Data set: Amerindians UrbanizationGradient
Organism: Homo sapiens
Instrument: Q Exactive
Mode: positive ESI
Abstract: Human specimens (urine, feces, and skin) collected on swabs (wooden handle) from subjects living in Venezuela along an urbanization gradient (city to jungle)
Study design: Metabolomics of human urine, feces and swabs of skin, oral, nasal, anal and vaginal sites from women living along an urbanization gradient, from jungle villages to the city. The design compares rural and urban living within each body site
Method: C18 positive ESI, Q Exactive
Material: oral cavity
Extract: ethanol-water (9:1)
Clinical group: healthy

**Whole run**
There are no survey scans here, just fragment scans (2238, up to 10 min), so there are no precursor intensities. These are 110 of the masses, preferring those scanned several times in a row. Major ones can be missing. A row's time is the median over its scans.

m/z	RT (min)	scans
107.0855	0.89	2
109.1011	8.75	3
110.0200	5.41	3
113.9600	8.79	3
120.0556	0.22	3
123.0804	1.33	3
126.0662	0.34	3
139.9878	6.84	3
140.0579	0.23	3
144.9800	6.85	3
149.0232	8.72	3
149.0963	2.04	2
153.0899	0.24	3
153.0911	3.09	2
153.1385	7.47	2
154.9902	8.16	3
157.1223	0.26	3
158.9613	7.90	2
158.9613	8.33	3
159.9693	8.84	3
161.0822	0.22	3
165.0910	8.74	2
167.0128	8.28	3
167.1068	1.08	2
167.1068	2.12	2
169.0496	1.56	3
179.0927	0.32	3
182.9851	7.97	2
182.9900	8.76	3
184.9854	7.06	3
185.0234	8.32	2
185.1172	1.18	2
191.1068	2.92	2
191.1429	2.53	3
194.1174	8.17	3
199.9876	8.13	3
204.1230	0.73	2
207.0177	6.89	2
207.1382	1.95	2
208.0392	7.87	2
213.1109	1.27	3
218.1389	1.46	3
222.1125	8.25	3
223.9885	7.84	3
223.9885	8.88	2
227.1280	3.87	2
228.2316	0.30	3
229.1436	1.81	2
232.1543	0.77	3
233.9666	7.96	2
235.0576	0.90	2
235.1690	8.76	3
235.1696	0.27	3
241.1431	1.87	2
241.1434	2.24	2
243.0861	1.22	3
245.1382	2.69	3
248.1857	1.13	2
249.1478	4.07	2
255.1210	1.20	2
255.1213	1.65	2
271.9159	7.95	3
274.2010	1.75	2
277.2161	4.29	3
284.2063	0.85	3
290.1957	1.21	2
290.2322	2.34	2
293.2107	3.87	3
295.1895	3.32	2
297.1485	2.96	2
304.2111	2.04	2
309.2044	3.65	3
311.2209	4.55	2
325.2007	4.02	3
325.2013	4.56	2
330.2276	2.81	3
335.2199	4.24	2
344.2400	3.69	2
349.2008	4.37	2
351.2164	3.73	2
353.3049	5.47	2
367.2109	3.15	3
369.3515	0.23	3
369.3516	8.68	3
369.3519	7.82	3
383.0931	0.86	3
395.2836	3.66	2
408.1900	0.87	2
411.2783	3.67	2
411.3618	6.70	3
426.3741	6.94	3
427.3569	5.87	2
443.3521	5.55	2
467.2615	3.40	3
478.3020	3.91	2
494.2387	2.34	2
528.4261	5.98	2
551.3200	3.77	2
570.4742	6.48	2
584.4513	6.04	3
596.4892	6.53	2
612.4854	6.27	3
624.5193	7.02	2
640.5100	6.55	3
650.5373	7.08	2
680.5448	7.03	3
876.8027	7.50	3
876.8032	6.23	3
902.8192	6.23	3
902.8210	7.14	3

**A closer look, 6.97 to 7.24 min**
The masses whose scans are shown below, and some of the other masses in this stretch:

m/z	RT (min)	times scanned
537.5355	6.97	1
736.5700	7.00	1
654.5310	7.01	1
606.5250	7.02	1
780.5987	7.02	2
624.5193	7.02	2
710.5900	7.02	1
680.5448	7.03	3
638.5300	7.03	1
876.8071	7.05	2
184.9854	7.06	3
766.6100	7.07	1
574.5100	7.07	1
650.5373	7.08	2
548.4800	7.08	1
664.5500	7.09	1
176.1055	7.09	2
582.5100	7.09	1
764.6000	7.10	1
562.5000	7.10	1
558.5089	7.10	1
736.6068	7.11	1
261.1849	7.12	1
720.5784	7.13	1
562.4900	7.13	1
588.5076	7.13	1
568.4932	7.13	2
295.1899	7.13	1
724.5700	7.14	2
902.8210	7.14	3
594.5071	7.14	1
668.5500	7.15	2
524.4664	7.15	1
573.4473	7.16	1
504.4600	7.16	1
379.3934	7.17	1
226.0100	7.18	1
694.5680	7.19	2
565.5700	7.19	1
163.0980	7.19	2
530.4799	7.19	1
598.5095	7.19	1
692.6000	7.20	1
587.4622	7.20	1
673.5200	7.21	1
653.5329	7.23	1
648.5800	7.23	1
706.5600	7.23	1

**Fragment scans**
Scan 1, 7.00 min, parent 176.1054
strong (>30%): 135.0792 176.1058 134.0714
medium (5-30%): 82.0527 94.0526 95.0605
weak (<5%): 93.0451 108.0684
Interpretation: By mass alone: 134.0714 C7H8N3+. No formula scored well. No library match.

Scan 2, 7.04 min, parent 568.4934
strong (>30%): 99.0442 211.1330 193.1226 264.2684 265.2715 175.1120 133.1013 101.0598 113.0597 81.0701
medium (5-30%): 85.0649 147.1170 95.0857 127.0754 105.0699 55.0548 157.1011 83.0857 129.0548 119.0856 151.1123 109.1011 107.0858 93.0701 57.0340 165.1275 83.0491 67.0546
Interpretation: By mass alone: 113.0597 C6H9O2+, 101.0598 C5H9O2+, 99.0442 C5H7O2+, 85.0649 C5H9O+, 81.0701 C6H9+. Candidate ion formulas, none certain: C34H66NO5+, score 0.88. The first would be C34H62O5 as [M+NH4]+. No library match.

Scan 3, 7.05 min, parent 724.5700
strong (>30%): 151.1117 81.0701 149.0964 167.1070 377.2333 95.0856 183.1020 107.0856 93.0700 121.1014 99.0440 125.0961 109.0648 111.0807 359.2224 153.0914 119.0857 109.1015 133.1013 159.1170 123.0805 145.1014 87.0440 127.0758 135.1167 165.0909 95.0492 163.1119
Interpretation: Candidate ion formulas, none certain: C42H78NO8+, score 0.52. The first would be C42H77NO8 as [M+H]+. Assuming C42H78NO8+: fragment formulas: 377.2333 C22H33O5+, 167.1070 C10H15O2+, 151.1117 C10H15O+, 149.0964 C10H13O+, 95.0856 C7H11+, 81.0701 C6H9+. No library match.

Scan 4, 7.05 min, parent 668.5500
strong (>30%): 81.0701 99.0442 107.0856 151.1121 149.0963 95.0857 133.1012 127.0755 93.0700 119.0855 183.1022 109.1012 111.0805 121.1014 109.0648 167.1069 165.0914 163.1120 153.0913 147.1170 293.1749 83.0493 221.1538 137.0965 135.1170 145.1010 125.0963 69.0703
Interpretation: By mass alone: 151.1121 C10H15O+, 149.0963 C10H13O+, 107.0856 C8H11+, 99.0442 C5H7O2+, 81.0701 C6H9+. No formula scored well. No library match.

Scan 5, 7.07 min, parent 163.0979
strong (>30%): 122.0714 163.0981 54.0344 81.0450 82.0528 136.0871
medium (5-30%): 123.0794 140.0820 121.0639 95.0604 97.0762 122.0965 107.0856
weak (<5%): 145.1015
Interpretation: The ion is C8H11N4+. Confidence 1.00.

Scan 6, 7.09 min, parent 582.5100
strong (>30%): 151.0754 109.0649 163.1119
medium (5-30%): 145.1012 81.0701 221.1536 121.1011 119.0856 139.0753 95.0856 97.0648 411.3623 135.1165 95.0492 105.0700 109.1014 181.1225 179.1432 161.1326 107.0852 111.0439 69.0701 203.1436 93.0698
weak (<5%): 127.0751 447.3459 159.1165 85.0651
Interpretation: Candidate ion formulas, none certain: C35H68NO5+, score 0.87. The first would be C35H64O5 as [M+NH4]+. Assuming C35H68NO5+: assigned ions: 163.1119 C11H15O+, 151.0754 C9H11O2+, 109.0649 C7H9O+. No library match.

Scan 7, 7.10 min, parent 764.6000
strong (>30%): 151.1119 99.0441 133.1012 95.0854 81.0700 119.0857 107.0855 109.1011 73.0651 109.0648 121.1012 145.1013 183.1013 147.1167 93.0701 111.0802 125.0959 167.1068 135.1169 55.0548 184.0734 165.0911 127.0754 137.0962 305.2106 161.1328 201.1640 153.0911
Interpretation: By mass alone: 151.1119 C10H15O+, 119.0857 C9H11+, 99.0441 C5H7O2+, 95.0854 C7H11+, 81.0700 C6H9+. No formula scored well. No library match.

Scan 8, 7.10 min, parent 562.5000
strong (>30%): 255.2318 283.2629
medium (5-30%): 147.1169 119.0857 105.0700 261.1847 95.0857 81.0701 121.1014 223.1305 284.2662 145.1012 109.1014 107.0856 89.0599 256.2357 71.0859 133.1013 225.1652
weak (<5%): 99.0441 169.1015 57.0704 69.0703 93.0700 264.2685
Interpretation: By mass alone: 147.1169 C11H15+, 119.0857 C9H11+, 105.0700 C8H9+, 95.0857 C7H11+, 81.0701 C6H9+. No formula scored well. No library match.

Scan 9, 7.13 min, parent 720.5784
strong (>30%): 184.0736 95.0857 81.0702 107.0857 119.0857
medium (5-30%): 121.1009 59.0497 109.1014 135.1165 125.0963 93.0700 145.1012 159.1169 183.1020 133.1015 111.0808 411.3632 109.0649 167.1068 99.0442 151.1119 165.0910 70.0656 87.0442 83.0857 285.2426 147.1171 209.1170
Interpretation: By mass alone: 119.0857 C9H11+, 107.0857 C8H11+, 95.0857 C7H11+, 81.0702 C6H9+, 59.0497 C3H7O+. No formula scored well. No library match.

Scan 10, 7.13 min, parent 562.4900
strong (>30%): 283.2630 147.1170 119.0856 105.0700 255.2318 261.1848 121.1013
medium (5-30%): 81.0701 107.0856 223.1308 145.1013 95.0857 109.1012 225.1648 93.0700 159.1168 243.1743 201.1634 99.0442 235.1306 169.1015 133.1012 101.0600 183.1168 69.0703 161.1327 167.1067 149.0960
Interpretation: By mass alone: 147.1170 C11H15+, 119.0856 C9H11+, 107.0856 C8H11+, 105.0700 C8H9+, 81.0701 C6H9+. No formula scored well. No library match.

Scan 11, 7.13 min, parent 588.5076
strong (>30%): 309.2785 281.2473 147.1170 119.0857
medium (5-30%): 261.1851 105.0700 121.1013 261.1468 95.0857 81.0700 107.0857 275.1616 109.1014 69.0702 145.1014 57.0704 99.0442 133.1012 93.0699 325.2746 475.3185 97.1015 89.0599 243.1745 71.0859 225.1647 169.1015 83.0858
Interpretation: By mass alone: 147.1170 C11H15+, 119.0857 C9H11+, 105.0700 C8H9+, 95.0857 C7H11+, 81.0700 C6H9+. No formula scored well. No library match.

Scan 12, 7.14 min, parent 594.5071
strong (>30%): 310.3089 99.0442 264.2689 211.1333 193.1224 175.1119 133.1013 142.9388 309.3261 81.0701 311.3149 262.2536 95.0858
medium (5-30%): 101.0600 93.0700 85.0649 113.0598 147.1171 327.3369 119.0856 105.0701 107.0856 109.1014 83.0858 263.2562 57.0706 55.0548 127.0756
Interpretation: Tentative composition C36H68NO5+. This scan alone may not settle the call. Confidence 0.51.

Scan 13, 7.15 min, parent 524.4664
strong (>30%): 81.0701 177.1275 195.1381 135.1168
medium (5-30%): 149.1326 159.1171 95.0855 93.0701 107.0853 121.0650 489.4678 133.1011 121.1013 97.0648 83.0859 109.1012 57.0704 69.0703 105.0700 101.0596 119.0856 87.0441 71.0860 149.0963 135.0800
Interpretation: By mass alone: 159.1171 C12H15+, 149.1326 C11H17+, 95.0855 C7H11+, 93.0701 C7H9+, 81.0701 C6H9+. Candidate ion formulas, none certain: C32H62NO4+, score 0.90. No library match.

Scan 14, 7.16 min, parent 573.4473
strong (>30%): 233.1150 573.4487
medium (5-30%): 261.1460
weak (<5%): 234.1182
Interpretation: Tentative composition C34H62NaO5+. This ion alone may not settle the call. Confidence 0.68.

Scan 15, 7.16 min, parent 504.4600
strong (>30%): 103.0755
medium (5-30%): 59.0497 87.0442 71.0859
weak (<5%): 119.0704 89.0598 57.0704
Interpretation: By mass alone: 103.0755 C5H11O2+, 87.0442 C4H7O2+, 71.0859 C5H11+, 59.0497 C3H7O+. Candidate ion formulas, none certain: C29H62NO5+, score 0.52. The first would be C29H58O5 as [M+NH4]+. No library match.

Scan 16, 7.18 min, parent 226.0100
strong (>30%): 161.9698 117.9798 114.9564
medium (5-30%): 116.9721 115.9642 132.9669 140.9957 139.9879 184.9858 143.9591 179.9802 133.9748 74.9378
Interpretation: Reads as inorganic or metal-containing ion. Confidence 0.80.

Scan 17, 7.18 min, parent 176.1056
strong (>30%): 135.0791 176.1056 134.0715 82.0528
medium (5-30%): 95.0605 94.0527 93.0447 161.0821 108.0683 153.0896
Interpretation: By mass alone: 134.0715 C7H8N3+. No formula scored well. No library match.

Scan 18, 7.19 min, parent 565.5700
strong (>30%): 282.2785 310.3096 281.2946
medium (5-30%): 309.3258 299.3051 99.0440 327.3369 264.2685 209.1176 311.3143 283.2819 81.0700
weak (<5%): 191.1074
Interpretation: Likely N-[2-(hexadecanoylamino)ethyl]octadecanamide, CCCCCCCCCCCCCCCCCC(=O)NCCNC(=O)CCCCCCCCCCCCCCC or a close isomer (C36H72N2O2, [M+H]+). Confidence 0.72.

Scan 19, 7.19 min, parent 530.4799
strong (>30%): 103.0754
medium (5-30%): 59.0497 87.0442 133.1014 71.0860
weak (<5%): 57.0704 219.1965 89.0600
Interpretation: By mass alone: 103.0754 C5H11O2+, 87.0442 C4H7O2+, 71.0860 C5H11+, 59.0497 C3H7O+. Candidate ion formulas, none certain: C31H64NO5+, score 0.51. The first would be C31H60O5 as [M+NH4]+. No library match.

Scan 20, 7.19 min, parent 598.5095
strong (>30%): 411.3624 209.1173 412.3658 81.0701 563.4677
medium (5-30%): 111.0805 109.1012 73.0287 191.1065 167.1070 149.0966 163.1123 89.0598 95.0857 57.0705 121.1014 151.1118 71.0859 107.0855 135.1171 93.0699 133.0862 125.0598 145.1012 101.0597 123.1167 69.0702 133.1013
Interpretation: By mass alone: 149.0966 C10H13O+, 111.0805 C7H11O+, 109.1012 C8H13+, 81.0701 C6H9+, 73.0287 C3H5O2+. No formula scored well. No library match.

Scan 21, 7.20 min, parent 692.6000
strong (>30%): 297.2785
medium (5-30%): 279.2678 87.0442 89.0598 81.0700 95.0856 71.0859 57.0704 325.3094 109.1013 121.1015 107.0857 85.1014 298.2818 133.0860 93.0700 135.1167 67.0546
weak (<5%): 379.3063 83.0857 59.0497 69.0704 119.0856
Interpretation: By mass alone: 95.0856 C7H11+, 89.0598 C4H9O2+, 87.0442 C4H7O2+, 81.0700 C6H9+, 71.0859 C5H11+. Candidate ion formulas, none certain: C39H82NO8+, score 0.31; C46H78NO3+, score 0.16. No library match.

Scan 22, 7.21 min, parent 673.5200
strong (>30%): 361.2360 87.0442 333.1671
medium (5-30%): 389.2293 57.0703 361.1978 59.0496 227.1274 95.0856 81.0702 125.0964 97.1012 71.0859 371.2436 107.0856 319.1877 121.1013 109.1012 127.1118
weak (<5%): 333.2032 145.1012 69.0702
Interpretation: By mass alone: 95.0856 C7H11+, 87.0442 C4H7O2+, 81.0702 C6H9+, 59.0496 C3H7O+, 57.0703 C4H9+. No formula scored well. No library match.

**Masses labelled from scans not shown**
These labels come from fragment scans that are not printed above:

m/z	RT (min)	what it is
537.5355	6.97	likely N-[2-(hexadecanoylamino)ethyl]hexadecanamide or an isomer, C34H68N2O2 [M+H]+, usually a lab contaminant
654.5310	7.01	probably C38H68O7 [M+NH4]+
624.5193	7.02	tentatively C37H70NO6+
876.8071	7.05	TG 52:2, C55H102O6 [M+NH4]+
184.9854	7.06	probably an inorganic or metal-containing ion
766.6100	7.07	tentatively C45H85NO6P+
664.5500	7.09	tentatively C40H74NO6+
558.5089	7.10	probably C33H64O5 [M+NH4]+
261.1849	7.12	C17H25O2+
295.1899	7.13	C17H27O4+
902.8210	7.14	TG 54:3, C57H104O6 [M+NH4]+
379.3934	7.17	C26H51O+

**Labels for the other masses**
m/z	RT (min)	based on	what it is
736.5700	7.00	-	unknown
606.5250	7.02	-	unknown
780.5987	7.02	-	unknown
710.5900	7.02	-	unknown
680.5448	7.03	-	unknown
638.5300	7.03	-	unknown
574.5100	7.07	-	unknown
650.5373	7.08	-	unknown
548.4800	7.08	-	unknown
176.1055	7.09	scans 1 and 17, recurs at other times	unknown (perhaps background, or a peak's tail)
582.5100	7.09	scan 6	unknown
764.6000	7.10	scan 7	unknown
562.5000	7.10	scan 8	unknown
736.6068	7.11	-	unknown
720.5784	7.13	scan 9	unknown
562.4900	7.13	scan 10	unknown
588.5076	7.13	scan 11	unknown
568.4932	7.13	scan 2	unknown
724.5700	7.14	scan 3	unknown
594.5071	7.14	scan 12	tentatively C36H68NO5+
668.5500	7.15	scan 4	unknown
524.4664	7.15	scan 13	unknown
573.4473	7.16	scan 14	tentatively C34H62NaO5+
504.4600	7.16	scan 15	unknown
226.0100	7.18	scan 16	probably an inorganic or metal-containing ion
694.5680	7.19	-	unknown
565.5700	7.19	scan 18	likely N-[2-(hexadecanoylamino)ethyl]octadecanamide or an isomer, C36H72N2O2 [M+H]+, usually a lab contaminant
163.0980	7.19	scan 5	C8H11N4+
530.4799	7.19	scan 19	unknown
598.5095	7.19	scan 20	unknown
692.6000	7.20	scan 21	unknown
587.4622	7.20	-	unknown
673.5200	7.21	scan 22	unknown
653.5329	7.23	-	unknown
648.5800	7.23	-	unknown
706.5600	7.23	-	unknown